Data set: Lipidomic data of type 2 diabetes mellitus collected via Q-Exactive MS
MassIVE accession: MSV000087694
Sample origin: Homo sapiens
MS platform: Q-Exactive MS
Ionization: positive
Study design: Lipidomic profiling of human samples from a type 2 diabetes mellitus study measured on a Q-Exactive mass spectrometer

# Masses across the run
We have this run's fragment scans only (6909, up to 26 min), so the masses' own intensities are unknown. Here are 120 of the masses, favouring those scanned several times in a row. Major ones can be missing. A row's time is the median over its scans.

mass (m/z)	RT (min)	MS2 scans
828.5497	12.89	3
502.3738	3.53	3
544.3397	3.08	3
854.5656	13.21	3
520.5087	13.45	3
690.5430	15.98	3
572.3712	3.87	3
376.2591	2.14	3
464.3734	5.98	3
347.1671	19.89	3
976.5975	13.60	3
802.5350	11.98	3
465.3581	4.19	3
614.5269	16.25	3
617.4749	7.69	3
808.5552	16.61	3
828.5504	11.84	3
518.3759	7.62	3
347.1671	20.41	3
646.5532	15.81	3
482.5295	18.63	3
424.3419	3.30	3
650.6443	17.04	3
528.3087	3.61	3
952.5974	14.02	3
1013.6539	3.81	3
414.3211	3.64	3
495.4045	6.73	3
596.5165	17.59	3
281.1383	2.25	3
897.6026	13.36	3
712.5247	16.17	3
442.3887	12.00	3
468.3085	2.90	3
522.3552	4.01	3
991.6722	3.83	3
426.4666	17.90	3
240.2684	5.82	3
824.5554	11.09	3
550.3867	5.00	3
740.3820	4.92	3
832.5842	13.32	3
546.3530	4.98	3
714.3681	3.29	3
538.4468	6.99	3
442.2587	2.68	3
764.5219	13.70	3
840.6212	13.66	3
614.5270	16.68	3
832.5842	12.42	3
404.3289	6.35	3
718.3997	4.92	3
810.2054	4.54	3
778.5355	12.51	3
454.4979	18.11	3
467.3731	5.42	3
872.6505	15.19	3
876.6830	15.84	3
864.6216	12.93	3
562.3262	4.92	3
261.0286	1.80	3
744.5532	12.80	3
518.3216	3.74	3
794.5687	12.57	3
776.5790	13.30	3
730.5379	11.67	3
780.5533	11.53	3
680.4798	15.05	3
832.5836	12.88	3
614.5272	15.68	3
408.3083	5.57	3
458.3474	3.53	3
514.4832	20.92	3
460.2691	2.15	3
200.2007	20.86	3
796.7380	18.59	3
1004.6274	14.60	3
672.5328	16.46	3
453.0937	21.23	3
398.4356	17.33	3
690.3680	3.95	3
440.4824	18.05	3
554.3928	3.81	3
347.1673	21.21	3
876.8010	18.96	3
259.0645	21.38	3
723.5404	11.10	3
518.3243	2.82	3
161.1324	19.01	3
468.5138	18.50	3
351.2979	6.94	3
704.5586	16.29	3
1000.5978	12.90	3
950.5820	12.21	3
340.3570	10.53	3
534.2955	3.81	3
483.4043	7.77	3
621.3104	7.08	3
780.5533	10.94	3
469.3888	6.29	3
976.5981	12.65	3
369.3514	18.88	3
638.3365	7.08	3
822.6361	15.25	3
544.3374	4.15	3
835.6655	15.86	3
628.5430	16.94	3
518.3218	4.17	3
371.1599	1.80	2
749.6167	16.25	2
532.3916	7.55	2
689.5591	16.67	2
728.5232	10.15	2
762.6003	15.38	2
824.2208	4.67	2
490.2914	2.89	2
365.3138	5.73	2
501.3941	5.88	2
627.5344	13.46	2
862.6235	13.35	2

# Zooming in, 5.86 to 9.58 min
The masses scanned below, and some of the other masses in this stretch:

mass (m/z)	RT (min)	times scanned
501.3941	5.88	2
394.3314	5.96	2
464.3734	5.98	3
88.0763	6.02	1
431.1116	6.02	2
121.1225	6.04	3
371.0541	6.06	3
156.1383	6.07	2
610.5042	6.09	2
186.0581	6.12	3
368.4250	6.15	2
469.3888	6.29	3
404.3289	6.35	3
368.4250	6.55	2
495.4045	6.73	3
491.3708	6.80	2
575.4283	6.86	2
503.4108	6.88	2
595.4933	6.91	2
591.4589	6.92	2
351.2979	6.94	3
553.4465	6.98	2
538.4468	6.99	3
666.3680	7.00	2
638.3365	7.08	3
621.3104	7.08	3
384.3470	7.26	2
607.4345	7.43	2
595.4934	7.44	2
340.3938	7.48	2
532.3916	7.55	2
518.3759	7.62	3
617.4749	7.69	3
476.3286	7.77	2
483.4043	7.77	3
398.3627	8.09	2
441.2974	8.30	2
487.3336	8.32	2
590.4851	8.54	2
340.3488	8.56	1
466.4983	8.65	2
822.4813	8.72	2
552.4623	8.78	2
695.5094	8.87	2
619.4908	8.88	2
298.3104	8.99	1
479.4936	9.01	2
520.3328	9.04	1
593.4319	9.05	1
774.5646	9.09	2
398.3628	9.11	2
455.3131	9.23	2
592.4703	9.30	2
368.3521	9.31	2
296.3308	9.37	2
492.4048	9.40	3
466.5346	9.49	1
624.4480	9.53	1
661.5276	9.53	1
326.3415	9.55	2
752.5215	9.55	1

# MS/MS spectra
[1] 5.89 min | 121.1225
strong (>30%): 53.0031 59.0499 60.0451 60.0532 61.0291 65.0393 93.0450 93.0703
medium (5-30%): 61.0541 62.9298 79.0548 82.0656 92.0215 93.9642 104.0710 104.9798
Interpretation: No confident formula. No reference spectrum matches.

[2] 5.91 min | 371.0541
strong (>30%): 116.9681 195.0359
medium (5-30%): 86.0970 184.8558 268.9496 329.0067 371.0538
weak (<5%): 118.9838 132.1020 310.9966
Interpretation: Reads as metal adduct ion. Estimated probability 0.78.

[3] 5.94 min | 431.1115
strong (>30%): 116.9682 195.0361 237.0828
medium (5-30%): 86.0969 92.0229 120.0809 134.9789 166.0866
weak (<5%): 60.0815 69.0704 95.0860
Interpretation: Small ions: 120.0809 C8H10N+, 86.0969 C5H12N+. Possible markers: 120.0809 (phenylalanine immonium). No confident formula. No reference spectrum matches.

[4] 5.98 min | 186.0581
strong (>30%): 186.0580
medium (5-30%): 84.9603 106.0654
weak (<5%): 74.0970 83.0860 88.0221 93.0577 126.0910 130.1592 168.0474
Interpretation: Tentative composition C8H12NO2S+. Estimated probability 0.62.
Annotated peaks:
  186.0580 precursor
  168.0474 C8H10NOS+ (loss of H2O)
  126.0910 C7H12NO+ (loss of COS)
  106.0654 C7H8N+ (loss of CH4O2S)
  93.0577 C6H7N+•
  88.0221 C3H6NS+ (loss of C5H6O2)
  83.0860 C6H11+

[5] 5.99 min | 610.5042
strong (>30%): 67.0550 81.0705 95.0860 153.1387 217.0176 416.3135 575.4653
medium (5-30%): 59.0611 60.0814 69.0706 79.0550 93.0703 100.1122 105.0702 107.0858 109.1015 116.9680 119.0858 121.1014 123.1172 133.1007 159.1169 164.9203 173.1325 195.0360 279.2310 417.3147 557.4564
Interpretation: Ion C36H68NO6+, likely [M+NH4]+ of C36H64O6; structure open. Estimated probability 0.85.
Annotated peaks:
  557.4564 C36H61O4+ (loss of 2 H2O + NH3)
  173.1325 C13H17+
  159.1169 C12H15+
  133.1007 C10H13+
  123.1172 C9H15+
  121.1014 C9H13+
  119.0858 C9H11+
  109.1015 C8H13+
  107.0858 C8H11+
  105.0702 C8H9+
  95.0860 C7H11+
  93.0703 C7H9+
  81.0705 C6H9+
  79.0550 C6H7+
  69.0706 C5H9+
  67.0550 C5H7+

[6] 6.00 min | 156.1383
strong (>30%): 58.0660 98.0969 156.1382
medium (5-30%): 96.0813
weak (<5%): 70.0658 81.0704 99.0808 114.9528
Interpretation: Tentatively Triacetonamine, CC1(C)CC(=O)CC(C)(C)N1 (C9H17NO, [M+H]+). Estimated probability 0.66.
Annotated peaks:
  156.1382 precursor
  98.0969 C6H12N+ (loss of C3H6O)
  96.0813 C6H10N+ (loss of C3H8O)
  81.0704 C6H9+ (loss of C3H9NO)
  58.0660 C3H8N+ (loss of C6H10O)
Candidates for C9H17NO [M+H]+, with the chance of each:
  66% Triacetonamine, CC1(C)CC(=O)CC(C)(C)N1
  34% none of these

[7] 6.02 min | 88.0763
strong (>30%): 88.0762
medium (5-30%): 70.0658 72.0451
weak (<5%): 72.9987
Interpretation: Ion C4H10NO+, likely [M+H]+ of C4H9NO; structure open. Estimated probability 0.83.
Annotated peaks:
  88.0762 precursor
  72.0451 C3H6NO+ (loss of CH4)
  70.0658 C4H8N+ (loss of H2O)

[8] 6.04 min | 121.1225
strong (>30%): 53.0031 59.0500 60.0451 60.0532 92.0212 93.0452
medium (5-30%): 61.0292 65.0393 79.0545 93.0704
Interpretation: No confident formula. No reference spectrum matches.

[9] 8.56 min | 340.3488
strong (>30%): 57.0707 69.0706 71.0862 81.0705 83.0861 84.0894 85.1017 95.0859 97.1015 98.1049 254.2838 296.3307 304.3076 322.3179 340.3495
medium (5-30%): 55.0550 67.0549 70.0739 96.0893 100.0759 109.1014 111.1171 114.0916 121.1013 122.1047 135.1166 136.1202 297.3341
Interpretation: Small ions: 121.1013 C9H13+, 114.0916 C6H12NO+, 111.1171 C8H15+, 109.1014 C8H13+, 100.0759 C5H10NO+, 97.1015 C7H13+, 95.0859 C7H11+, 85.1017 C6H13+, 83.0861 C6H11+, 81.0705 C6H9+, 71.0862 C5H11+, 69.0706 C5H9+, 67.0549 C5H7+. No confident formula. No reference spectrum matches.

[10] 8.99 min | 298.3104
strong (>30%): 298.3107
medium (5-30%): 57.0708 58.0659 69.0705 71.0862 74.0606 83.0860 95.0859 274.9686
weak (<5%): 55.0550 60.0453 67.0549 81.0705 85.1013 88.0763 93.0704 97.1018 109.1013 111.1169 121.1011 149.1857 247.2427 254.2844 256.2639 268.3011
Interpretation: Composition C19H40NO+; not identified further. Estimated probability 0.99.
Annotated peaks:
  298.3107 precursor
  268.3011 C18H38N+ (loss of CH2O)
  256.2639 C16H34NO+ (loss of C3H6)
  254.2844 C17H36N+ (loss of C2H4O)
  121.1011 C9H13+
  111.1169 C8H15+
  109.1013 C8H13+
  97.1018 C7H13+
  95.0859 C7H11+
  93.0704 C7H9+
  88.0763 C4H10NO+
  85.1013 C6H13+
  83.0860 C6H11+
  81.0705 C6H9+
  74.0606 C3H8NO+
  71.0862 C5H11+
  69.0705 C5H9+
  67.0549 C5H7+
  60.0453 C2H6NO+
  58.0659 C3H8N+
  57.0708 C4H9+
  55.0550 C4H7+

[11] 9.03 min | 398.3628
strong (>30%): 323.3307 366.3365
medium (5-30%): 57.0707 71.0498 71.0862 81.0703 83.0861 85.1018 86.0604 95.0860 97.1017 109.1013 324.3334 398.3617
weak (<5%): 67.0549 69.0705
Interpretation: Ion C24H48NO3+, likely [M+H]+ of C24H47NO3; structure open. Estimated probability 0.98.
Annotated peaks:
  398.3617 precursor
  366.3365 C23H44NO2+ (loss of CH4O)
  323.3307 C22H43O+ (loss of C2H5NO2)
  109.1013 C8H13+
  97.1017 C7H13+
  95.0860 C7H11+
  86.0604 C4H8NO+
  85.1018 C6H13+
  83.0861 C6H11+
  81.0703 C6H9+
  71.0862 C5H11+
  71.0498 C4H7O+
  69.0705 C5H9+
  67.0549 C5H7+
  57.0707 C4H9+

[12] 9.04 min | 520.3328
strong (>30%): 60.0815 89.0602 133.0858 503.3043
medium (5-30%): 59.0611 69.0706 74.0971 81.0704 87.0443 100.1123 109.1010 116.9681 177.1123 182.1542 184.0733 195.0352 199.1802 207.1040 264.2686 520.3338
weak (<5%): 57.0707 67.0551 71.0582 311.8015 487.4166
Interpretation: Composition C22H50NO12+; not identified further. Estimated probability 0.95. Likely class: Organooxygen compounds.
Annotated peaks:
  520.3338 precursor
  264.2686 C18H34N+
  182.1542 C11H20NO+
  177.1123 C8H17O4+
  133.0858 C6H13O3+
  109.1010 C8H13+
  89.0602 C4H9O2+
  87.0443 C4H7O2+
  81.0704 C6H9+
  69.0706 C5H9+
  67.0551 C5H7+
  57.0707 C4H9+

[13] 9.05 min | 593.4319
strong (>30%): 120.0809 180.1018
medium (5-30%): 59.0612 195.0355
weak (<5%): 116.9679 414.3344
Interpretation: Ion C37H57N2O4+, likely [M+H]+ of C37H56N2O4; structure open. Estimated probability 0.97. Likely class: Carboxylic acids and derivatives.
Annotated peaks:
  180.1018 C10H14NO2+
  120.0809 C8H10N+
  59.0612 C2H7N2+
Candidates for C37H56N2O4 [M+H]+, with the chance of each:
  15% CCCCCCCCCCCCCCCCCC(=O)NC(Cc1ccccc1)C(=O)NC(Cc1ccccc1)C(=O)OC (in silico)
  85% none of these

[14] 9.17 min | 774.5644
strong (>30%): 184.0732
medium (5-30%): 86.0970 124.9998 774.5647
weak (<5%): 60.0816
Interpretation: Composition C42H81NO9P+; not identified further. Estimated probability 0.95.
Annotated peaks:
  774.5647 precursor
  184.0732 C5H15NO4P+
  124.9998 C2H6O4P+
  86.0970 C5H12N+

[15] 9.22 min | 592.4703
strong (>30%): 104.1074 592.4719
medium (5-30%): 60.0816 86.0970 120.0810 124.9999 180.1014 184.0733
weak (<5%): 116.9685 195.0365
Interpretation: C32H66NO6P, [M+H]+: LPC O-24:1 or an isomer (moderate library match).
Annotated peaks:
  592.4719 precursor
  184.0733 C5H15NO4P+
  124.9999 C2H6O4P+
  104.1074 C5H14NO+
  86.0970 C5H12N+

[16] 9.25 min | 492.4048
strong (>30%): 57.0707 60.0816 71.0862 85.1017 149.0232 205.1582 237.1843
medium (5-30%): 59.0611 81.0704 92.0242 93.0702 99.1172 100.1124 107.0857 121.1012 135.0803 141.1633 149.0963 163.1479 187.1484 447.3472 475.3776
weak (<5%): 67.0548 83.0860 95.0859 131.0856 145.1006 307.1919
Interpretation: Composition C30H54NO4+; not identified further. Estimated probability 0.91.
Annotated peaks:
  447.3472 C28H47O4+ (loss of C2H7N)
  307.1919 C18H27O4+
  187.1484 C14H19+
  163.1479 C12H19+
  149.0963 C10H13O+
  149.0232 C8H5O3+
  145.1006 C11H13+
  141.1633 C10H21+
  135.0803 C9H11O+
  121.1012 C9H13+
  107.0857 C8H11+
  99.1172 C7H15+
  93.0702 C7H9+
  85.1017 C6H13+
  83.0860 C6H11+
  81.0704 C6H9+
  71.0862 C5H11+
  67.0548 C5H7+
  57.0707 C4H9+

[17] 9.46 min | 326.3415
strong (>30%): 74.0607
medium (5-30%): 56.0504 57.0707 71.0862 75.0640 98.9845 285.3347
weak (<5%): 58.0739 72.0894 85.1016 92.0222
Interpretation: Composition C21H44NO+; not identified further. Estimated probability 1.00.
Annotated peaks:
  85.1016 C6H13+
  74.0607 C3H8NO+
  71.0862 C5H11+
  57.0707 C4H9+
  56.0504 C3H6N+

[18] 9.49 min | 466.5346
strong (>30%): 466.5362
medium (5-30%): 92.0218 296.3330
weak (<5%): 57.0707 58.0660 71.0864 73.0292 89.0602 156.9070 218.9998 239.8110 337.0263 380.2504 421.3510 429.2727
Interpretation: Small ions: 89.0602 C4H9O2+, 73.0292 C3H5O2+. Possible markers: 89.0602 (polyethylene glycol unit). No confident formula. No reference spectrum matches.

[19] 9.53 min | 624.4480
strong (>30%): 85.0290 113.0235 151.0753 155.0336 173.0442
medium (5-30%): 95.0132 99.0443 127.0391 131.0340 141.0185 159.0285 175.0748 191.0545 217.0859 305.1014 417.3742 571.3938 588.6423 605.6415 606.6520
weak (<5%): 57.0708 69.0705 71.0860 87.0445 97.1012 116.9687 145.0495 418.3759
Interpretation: Ion C35H62NO8+, likely [M+NH4]+ of C35H58O8; structure open. Estimated probability 0.98. Likely class: Prenol lipids.
Annotated peaks:
  417.3742 C28H49O2+
  217.0859 C13H13O3+
  173.0442 C7H9O5+
  159.0285 C6H7O5+
  155.0336 C7H7O4+
  151.0753 C9H11O2+
  141.0185 C6H5O4+
  131.0340 C5H7O4+
  127.0391 C6H7O3+
  113.0235 C5H5O3+
  99.0443 C5H7O2+
  97.1012 C7H13+
  95.0132 C5H3O2+
  87.0445 C4H7O2+
  85.0290 C4H5O2+
  71.0860 C5H11+
  69.0705 C5H9+

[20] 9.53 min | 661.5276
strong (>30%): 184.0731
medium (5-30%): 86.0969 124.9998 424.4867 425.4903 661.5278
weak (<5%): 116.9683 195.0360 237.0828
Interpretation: [M+H]+ of SM 31:1;O2, C36H73N2O6P (rule-based lipid annotation).
Annotated peaks:
  661.5278 precursor
  184.0731 C5H15NO4P+
  124.9998 C2H6O4P+
  86.0969 C5H12N+

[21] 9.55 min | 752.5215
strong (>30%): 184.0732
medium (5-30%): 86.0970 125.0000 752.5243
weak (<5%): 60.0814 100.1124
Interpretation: Fragments are those of a phosphatidylcholine. Mass fits PC 34:5, C42H74NO8P, as [M+H]+.
Annotated peaks:
  752.5243 precursor
  184.0732 C5H15NO4P+
  125.0000 C2H6O4P+
  86.0970 C5H12N+

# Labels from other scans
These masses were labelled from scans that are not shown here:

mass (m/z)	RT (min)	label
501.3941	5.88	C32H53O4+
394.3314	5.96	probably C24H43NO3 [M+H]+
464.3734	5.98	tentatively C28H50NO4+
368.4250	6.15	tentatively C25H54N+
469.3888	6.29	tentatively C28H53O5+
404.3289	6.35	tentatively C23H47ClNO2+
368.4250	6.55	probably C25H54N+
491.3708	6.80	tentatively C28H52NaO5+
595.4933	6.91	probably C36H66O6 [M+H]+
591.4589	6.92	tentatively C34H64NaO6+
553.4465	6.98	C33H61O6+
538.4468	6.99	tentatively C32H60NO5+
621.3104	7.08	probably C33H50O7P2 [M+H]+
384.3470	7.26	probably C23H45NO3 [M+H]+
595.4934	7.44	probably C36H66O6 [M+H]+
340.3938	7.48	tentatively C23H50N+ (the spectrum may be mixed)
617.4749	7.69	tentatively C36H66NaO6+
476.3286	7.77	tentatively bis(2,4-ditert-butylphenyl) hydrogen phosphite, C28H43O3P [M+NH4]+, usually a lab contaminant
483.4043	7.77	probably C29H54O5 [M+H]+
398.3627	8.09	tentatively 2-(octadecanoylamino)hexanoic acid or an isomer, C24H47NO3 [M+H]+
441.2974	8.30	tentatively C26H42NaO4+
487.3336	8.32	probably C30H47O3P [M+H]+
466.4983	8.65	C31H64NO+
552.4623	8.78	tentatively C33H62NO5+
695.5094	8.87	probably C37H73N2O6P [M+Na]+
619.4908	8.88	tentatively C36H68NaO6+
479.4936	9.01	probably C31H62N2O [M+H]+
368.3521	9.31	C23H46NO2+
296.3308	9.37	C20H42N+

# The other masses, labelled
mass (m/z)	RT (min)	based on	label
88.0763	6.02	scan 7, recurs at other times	probably C4H9NO [M+H]+ (perhaps background, or a peak's tail)
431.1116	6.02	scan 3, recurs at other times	unassigned (perhaps background, or a peak's tail)
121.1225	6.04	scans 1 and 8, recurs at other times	unassigned (perhaps background, or a peak's tail)
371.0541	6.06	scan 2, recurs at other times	probably a metal adduct ion (perhaps background, or a peak's tail)
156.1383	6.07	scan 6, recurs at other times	tentatively Triacetonamine, C9H17NO [M+H]+, usually a lab contaminant (perhaps background, or a peak's tail)
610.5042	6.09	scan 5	probably C36H64O6 [M+NH4]+
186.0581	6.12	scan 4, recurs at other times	tentatively C8H12NO2S+ (perhaps background, or a peak's tail)
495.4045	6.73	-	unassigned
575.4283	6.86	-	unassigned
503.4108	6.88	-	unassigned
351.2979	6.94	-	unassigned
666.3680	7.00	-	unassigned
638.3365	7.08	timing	probably [M+NH4]+ of the molecule that gives 621.3104 (C33H50O7P2)
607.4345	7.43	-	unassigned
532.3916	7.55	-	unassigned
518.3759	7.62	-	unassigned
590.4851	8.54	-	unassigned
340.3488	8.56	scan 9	unassigned
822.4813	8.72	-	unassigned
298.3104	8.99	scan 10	C19H40NO+
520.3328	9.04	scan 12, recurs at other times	C22H50NO12+ (perhaps background, or a peak's tail)
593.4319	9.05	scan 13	probably C37H56N2O4 [M+H]+
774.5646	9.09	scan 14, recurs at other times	C42H81NO9P+ (perhaps background, or a peak's tail)
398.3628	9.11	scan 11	probably C24H47NO3 [M+H]+
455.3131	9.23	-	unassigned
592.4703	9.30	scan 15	tentatively LPC O-24:1 or an isomer, C32H66NO6P [M+H]+
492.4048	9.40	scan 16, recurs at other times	C30H54NO4+ (perhaps background, or a peak's tail)
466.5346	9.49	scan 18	unassigned
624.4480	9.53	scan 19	probably C35H58O8 [M+NH4]+
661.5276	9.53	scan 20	SM 31:1;O2, C36H73N2O6P [M+H]+
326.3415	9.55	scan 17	C21H44NO+
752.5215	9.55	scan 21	PC 34:5, C42H74NO8P [M+H]+

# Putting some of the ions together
- At 7.08 min, 2 masses probably come from one molecule, C33H50O7P2: 621.3104 [M+H]+ and 638.3365 [M+NH4]+.